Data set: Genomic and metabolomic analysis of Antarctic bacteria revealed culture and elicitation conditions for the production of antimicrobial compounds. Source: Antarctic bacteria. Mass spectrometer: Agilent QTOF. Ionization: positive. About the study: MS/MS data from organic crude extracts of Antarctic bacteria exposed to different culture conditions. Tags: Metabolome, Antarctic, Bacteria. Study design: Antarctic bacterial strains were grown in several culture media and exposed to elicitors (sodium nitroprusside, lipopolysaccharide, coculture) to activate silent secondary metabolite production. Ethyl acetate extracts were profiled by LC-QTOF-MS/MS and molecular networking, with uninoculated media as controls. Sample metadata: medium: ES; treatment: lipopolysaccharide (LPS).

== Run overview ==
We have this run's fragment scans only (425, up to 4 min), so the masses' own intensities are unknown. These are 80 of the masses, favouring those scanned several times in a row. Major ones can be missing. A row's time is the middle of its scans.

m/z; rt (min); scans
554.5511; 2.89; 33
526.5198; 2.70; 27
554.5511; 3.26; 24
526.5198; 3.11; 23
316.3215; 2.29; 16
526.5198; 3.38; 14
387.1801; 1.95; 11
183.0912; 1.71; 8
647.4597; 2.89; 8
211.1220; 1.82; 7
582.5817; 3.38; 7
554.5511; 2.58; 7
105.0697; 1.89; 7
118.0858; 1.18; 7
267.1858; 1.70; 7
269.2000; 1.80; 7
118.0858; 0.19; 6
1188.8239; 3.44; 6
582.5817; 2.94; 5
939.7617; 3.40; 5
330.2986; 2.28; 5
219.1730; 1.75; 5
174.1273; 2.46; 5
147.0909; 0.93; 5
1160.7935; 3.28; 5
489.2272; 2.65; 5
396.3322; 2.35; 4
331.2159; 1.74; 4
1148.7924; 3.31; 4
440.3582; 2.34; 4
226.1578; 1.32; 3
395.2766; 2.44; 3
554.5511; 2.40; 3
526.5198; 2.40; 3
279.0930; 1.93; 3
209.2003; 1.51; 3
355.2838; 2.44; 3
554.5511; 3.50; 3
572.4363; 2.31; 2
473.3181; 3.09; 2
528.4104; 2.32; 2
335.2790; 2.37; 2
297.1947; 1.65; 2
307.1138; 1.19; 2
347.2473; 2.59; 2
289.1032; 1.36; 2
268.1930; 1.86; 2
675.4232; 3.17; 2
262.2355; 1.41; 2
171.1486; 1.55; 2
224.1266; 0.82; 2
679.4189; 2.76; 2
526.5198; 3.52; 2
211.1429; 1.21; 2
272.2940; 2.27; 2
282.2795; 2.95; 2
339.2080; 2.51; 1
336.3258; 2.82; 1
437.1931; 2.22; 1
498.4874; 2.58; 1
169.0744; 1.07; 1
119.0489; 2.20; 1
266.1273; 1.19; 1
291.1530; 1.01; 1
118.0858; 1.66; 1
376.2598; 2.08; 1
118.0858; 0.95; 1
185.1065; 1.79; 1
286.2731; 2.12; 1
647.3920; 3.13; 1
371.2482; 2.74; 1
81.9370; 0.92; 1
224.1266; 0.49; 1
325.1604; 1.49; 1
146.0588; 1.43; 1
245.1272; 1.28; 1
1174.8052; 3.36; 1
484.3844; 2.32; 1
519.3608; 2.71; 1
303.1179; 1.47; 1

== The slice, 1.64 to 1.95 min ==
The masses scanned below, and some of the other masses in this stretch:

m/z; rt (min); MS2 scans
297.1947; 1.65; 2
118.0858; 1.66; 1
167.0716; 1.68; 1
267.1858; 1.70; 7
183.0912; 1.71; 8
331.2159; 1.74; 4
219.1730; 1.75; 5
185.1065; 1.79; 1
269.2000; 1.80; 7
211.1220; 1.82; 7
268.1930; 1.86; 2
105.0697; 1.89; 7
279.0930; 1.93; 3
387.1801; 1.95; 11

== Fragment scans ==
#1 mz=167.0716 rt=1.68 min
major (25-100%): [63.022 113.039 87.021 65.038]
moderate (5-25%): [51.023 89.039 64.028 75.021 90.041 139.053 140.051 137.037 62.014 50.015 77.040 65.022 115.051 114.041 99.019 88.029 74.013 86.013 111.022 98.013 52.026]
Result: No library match. No confident formula. By mass alone: 113.039 C9H5+, 89.039 C7H5+, 51.023 C4H3+.

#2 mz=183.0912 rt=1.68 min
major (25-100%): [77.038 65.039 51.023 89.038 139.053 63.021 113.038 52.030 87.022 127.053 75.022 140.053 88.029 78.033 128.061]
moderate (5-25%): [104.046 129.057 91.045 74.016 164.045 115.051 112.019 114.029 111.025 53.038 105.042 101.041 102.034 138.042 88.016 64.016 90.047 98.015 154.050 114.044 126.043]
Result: C12H11N2+; most likely C12H10N2 as [M+H]+. No structure assigned.
Candidates for C12H10N2 [M+H]+, with the chance of each: 5,10-dihydrophenazine, c1ccc2c(c1)Nc1ccccc1N2 (22%) | something else (78%)
Peak formulas, by exact mass: m/z 51.023 C4H3+ (loss of C8H8N2) | m/z 53.038 C4H5+ (loss of C8H6N2) | m/z 63.021 C5H3+ (loss of C7H8N2) | m/z 64.016 C4H2N+ (loss of C8H9N) | m/z 65.039 C5H5+ (loss of C7H6N2) | m/z 77.038 C6H5+ (loss of C6H6N2) | m/z 78.033 C5H4N+ (loss of C7H7N) | m/z 89.038 C7H5+ (loss of C5H6N2) | m/z 102.034 C7H4N+ (loss of C5H7N) | m/z 113.038 C9H5+ (loss of C3H6N2) | m/z 127.053 C10H7+ (loss of C2H4N2) | m/z 139.053 C11H7+ (loss of CH4N2)

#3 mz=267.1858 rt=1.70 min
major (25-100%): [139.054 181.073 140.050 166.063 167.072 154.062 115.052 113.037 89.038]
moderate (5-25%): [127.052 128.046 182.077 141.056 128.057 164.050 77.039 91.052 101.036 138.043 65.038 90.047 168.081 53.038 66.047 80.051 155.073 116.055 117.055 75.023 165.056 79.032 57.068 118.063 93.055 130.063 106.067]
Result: Probably not a sample metabolite as such: calcium adduct ion, CaC14H29NO+.

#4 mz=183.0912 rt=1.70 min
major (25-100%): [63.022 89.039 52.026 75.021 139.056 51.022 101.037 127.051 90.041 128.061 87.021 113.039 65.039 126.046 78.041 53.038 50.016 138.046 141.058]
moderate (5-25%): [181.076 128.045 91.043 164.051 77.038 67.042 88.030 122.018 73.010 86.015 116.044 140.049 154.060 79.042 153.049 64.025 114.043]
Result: C12H11N2+; most likely C12H10N2 as [M+H]+. No structure assigned.
Candidates for C12H10N2 [M+H]+, with the chance of each: 5,10-dihydrophenazine, c1ccc2c(c1)Nc1ccccc1N2 (7%) | 9H-carbazol-3-amine, Nc1ccc2[nH]c3ccccc3c2c1 (5%) | something else (88%)
Peak formulas, by exact mass: m/z 51.022 C4H3+ (loss of C8H8N2) | m/z 53.038 C4H5+ (loss of C8H6N2) | m/z 63.022 C5H3+ (loss of C7H8N2) | m/z 65.039 C5H5+ (loss of C7H6N2) | m/z 77.038 C6H5+ (loss of C6H6N2) | m/z 89.039 C7H5+ (loss of C5H6N2) | m/z 101.037 C8H5+ (loss of C4H6N2) | m/z 113.039 C9H5+ (loss of C3H6N2) | m/z 140.049 C10H6N+ (loss of C2H5N)

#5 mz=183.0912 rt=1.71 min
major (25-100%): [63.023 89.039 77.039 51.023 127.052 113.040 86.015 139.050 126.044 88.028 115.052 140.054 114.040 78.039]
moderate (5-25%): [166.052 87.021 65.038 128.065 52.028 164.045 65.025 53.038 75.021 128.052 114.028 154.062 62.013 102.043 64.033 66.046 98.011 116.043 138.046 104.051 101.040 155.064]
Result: C12H11N2+; most likely C12H10N2 as [M+H]+. No structure assigned.
Peak formulas, by exact mass: m/z 51.023 C4H3+ (loss of C8H8N2) | m/z 53.038 C4H5+ (loss of C8H6N2) | m/z 63.023 C5H3+ (loss of C7H8N2) | m/z 65.038 C5H5+ (loss of C7H6N2) | m/z 77.039 C6H5+ (loss of C6H6N2) | m/z 89.039 C7H5+ (loss of C5H6N2)

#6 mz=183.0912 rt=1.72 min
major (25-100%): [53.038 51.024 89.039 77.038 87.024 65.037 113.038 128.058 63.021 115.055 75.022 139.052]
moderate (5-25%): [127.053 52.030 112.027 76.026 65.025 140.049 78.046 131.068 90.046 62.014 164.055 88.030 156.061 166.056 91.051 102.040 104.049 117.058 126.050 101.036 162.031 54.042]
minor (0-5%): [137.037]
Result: C12H11N2+; most likely C12H10N2 as [M+H]+. No structure assigned.
Candidates for C12H10N2 [M+H]+, with the chance of each: 5,10-dihydrophenazine, c1ccc2c(c1)Nc1ccccc1N2 (7%) | 9H-carbazol-3-amine, Nc1ccc2[nH]c3ccccc3c2c1 (5%) | something else (88%)
Peak formulas, by exact mass: m/z 51.024 C4H3+ (loss of C8H8N2) | m/z 53.038 C4H5+ (loss of C8H6N2) | m/z 63.021 C5H3+ (loss of C7H8N2) | m/z 65.037 C5H5+ (loss of C7H6N2) | m/z 77.038 C6H5+ (loss of C6H6N2) | m/z 89.039 C7H5+ (loss of C5H6N2) | m/z 104.049 C7H6N+ (loss of C5H5N) | m/z 113.038 C9H5+ (loss of C3H6N2) | m/z 115.055 C9H7+ (loss of C3H4N2) | m/z 127.053 C10H7+ (loss of C2H4N2) | m/z 140.049 C10H6N+ (loss of C2H5N)

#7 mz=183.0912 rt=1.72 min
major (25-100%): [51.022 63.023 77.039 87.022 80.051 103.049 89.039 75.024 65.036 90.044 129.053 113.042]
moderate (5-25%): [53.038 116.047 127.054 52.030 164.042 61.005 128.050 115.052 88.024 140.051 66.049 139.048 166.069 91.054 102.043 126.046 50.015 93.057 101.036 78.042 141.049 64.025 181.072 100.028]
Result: C12H11N2+; most likely C12H10N2 as [M+H]+. No structure assigned.
Candidates for C12H10N2 [M+H]+, with the chance of each: 5,10-dihydrophenazine, c1ccc2c(c1)Nc1ccccc1N2 (7%) | 9H-carbazol-3-amine, Nc1ccc2[nH]c3ccccc3c2c1 (5%) | something else (88%)
Peak formulas, by exact mass: m/z 51.022 C4H3+ (loss of C8H8N2) | m/z 53.038 C4H5+ (loss of C8H6N2) | m/z 63.023 C5H3+ (loss of C7H8N2) | m/z 77.039 C6H5+ (loss of C6H6N2) | m/z 89.039 C7H5+ (loss of C5H6N2) | m/z 91.054 C7H7+ (loss of C5H4N2) | m/z 127.054 C10H7+ (loss of C2H4N2) | m/z 128.050 C9H6N+ (loss of C3H5N)

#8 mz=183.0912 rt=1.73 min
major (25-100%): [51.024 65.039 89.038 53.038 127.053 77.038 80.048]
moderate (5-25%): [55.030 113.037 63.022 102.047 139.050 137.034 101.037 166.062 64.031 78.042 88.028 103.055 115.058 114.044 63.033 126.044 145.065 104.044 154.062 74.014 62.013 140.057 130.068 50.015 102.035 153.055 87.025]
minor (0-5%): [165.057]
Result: C12H11N2+; most likely C12H10N2 as [M+H]+. No structure assigned.
Candidates for C12H10N2 [M+H]+, with the chance of each: 5,10-dihydrophenazine, c1ccc2c(c1)Nc1ccccc1N2 (21%) | 9H-carbazol-3-amine, Nc1ccc2[nH]c3ccccc3c2c1 (7%) | something else (72%)
Peak formulas, by exact mass: m/z 51.024 C4H3+ (loss of C8H8N2) | m/z 53.038 C4H5+ (loss of C8H6N2) | m/z 55.030 C2H3N2+ (loss of C10H8) | m/z 63.022 C5H3+ (loss of C7H8N2) | m/z 65.039 C5H5+ (loss of C7H6N2) | m/z 77.038 C6H5+ (loss of C6H6N2) | m/z 80.048 C5H6N+ (loss of C7H5N) | m/z 89.038 C7H5+ (loss of C5H6N2) | m/z 101.037 C8H5+ (loss of C4H6N2) | m/z 102.035 C7H4N+ (loss of C5H7N) | m/z 103.055 C8H7+ (loss of C4H4N2) | m/z 113.037 C9H5+ (loss of C3H6N2) | m/z 127.053 C10H7+ (loss of C2H4N2)

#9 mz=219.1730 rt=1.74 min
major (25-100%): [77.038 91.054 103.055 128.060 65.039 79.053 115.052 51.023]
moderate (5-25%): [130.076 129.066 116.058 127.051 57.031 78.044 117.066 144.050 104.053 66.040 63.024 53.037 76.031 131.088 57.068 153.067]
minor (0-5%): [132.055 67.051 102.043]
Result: C15H23O+; most likely C15H22O as [M+H]+. No structure assigned.
Peak formulas, by exact mass: m/z 51.023 C4H3+ (loss of C11H20O) | m/z 53.037 C4H5+ (loss of C11H18O) | m/z 57.068 C4H9+ (loss of C11H14O) | m/z 63.024 C5H3+ (loss of C10H20O) | m/z 65.039 C5H5+ (loss of C10H18O) | m/z 77.038 C6H5+ (loss of C9H18O) | m/z 79.053 C6H7+ (loss of C9H16O) | m/z 91.054 C7H7+ (loss of C8H16O) | m/z 103.055 C8H7+ (loss of C7H16O) | m/z 115.052 C9H7+

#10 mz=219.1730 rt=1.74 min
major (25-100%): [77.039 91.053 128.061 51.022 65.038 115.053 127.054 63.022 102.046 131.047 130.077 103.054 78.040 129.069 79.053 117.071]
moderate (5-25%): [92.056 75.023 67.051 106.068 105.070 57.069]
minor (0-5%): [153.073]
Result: The ion is C15H23O+.
Peak formulas, by exact mass: m/z 51.022 C4H3+ (loss of C11H20O) | m/z 57.069 C4H9+ (loss of C11H14O) | m/z 63.022 C5H3+ (loss of C10H20O) | m/z 65.038 C5H5+ (loss of C10H18O) | m/z 77.039 C6H5+ (loss of C9H18O) | m/z 79.053 C6H7+ (loss of C9H16O) | m/z 91.053 C7H7+ (loss of C8H16O) | m/z 103.054 C8H7+ (loss of C7H16O) | m/z 105.070 C8H9+ (loss of C7H14O) | m/z 115.053 C9H7+ | m/z 117.071 C9H9+ (loss of C6H14O)

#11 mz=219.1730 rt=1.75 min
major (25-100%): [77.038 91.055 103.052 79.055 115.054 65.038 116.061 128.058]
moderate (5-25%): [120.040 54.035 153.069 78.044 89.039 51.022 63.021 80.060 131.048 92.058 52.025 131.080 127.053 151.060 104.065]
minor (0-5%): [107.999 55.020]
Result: The ion is C15H23O+.
Peak formulas, by exact mass: m/z 51.022 C4H3+ (loss of C11H20O) | m/z 63.021 C5H3+ (loss of C10H20O) | m/z 65.038 C5H5+ (loss of C10H18O) | m/z 77.038 C6H5+ (loss of C9H18O) | m/z 79.055 C6H7+ (loss of C9H16O) | m/z 89.039 C7H5+ (loss of C8H18O) | m/z 91.055 C7H7+ (loss of C8H16O) | m/z 115.054 C9H7+

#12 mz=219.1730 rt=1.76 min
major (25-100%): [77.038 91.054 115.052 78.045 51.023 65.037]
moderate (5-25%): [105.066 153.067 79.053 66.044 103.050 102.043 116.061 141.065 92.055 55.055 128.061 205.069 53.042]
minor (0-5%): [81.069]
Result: The ion is C15H23O+.
Peak formulas, by exact mass: m/z 51.023 C4H3+ (loss of C11H20O) | m/z 55.055 C4H7+ (loss of C11H16O) | m/z 65.037 C5H5+ (loss of C10H18O) | m/z 77.038 C6H5+ (loss of C9H18O) | m/z 79.053 C6H7+ (loss of C9H16O) | m/z 81.069 C6H9+ (loss of C9H14O) | m/z 91.054 C7H7+ (loss of C8H16O) | m/z 115.052 C9H7+

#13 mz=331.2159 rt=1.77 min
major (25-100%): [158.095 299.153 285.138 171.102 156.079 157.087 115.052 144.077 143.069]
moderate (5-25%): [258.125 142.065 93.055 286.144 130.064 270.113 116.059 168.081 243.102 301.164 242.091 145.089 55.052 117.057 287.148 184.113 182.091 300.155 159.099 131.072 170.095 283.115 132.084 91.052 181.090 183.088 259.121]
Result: [M]+ of C23H27N2; best candidate, uncertain: CN1C(=CC2=[N+](C)c3ccccc3C2(C)C)C(C)(C)c2ccccc21.

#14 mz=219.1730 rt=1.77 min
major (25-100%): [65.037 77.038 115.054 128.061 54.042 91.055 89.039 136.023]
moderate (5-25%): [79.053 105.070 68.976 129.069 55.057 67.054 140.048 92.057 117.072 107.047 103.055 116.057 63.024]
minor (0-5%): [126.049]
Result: The ion is C15H23O+.
Peak formulas, by exact mass: m/z 63.024 C5H3+ (loss of C10H20O) | m/z 65.037 C5H5+ (loss of C10H18O) | m/z 67.054 C5H7+ (loss of C10H16O) | m/z 77.038 C6H5+ (loss of C9H18O) | m/z 79.053 C6H7+ (loss of C9H16O) | m/z 89.039 C7H5+ (loss of C8H18O) | m/z 91.055 C7H7+ (loss of C8H16O) | m/z 103.055 C8H7+ (loss of C7H16O) | m/z 105.070 C8H9+ (loss of C7H14O) | m/z 115.054 C9H7+

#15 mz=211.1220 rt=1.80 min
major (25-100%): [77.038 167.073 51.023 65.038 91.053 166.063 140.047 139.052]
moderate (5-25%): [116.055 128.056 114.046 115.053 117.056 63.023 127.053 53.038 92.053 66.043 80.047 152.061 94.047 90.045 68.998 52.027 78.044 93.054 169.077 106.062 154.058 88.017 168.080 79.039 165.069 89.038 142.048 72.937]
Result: C14H15N2+; most likely C14H14N2 as [M+H]+. No structure assigned.
Candidates for C14H14N2 [M+H]+, with the chance of each: N,N-diphenylaziridin-1-amine, c1ccc(N(c2ccccc2)N2CC2)cc1 (7%) | 2-ethenyl-1,1-diphenylhydrazine, C=CNN(c1ccccc1)c1ccccc1 (5%) | something else (88%)
Peak formulas, by exact mass: m/z 51.023 C4H3+ (loss of C10H12N2) | m/z 53.038 C4H5+ (loss of C10H10N2) | m/z 63.023 C5H3+ (loss of C9H12N2) | m/z 65.038 C5H5+ (loss of C9H10N2) | m/z 77.038 C6H5+ (loss of C8H10N2) | m/z 89.038 C7H5+ (loss of C7H10N2) | m/z 91.053 C7H7+ (loss of C7H8N2) | m/z 115.053 C9H7+ (loss of C5H8N2) | m/z 127.053 C10H7+ (loss of C4H8N2) | m/z 139.052 C11H7+ (loss of C3H8N2) | m/z 165.069 C13H9+ (loss of CH6N2) | m/z 166.063 C12H8N+ (loss of C2H7N) | m/z 168.080 C12H10N+ (loss of C2H5N)

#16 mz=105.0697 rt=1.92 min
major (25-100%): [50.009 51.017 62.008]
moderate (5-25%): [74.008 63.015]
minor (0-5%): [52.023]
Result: The ion is C8H9+. Some main peaks are unassigned, so the spectrum may be mixed.

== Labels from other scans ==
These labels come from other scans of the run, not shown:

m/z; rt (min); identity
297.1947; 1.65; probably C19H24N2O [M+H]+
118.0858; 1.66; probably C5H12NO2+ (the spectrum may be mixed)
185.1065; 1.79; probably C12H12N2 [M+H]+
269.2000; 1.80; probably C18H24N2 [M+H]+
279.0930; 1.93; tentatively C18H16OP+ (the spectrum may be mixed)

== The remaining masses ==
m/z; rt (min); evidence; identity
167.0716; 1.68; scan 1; unknown
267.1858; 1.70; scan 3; probably a calcium adduct ion
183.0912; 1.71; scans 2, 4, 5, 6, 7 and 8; probably C12H10N2 [M+H]+
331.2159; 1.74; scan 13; tentatively CN1C(=CC2=[N+](C)c3ccccc3C2(C)C)C(C)(C)c2ccccc21, C23H27N2 [M]+, usually a lab contaminant
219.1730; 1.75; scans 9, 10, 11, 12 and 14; probably C15H22O [M+H]+
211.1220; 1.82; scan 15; probably C14H14N2 [M+H]+
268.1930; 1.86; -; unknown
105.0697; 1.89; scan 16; probably C8H9+ (the spectrum may be mixed)
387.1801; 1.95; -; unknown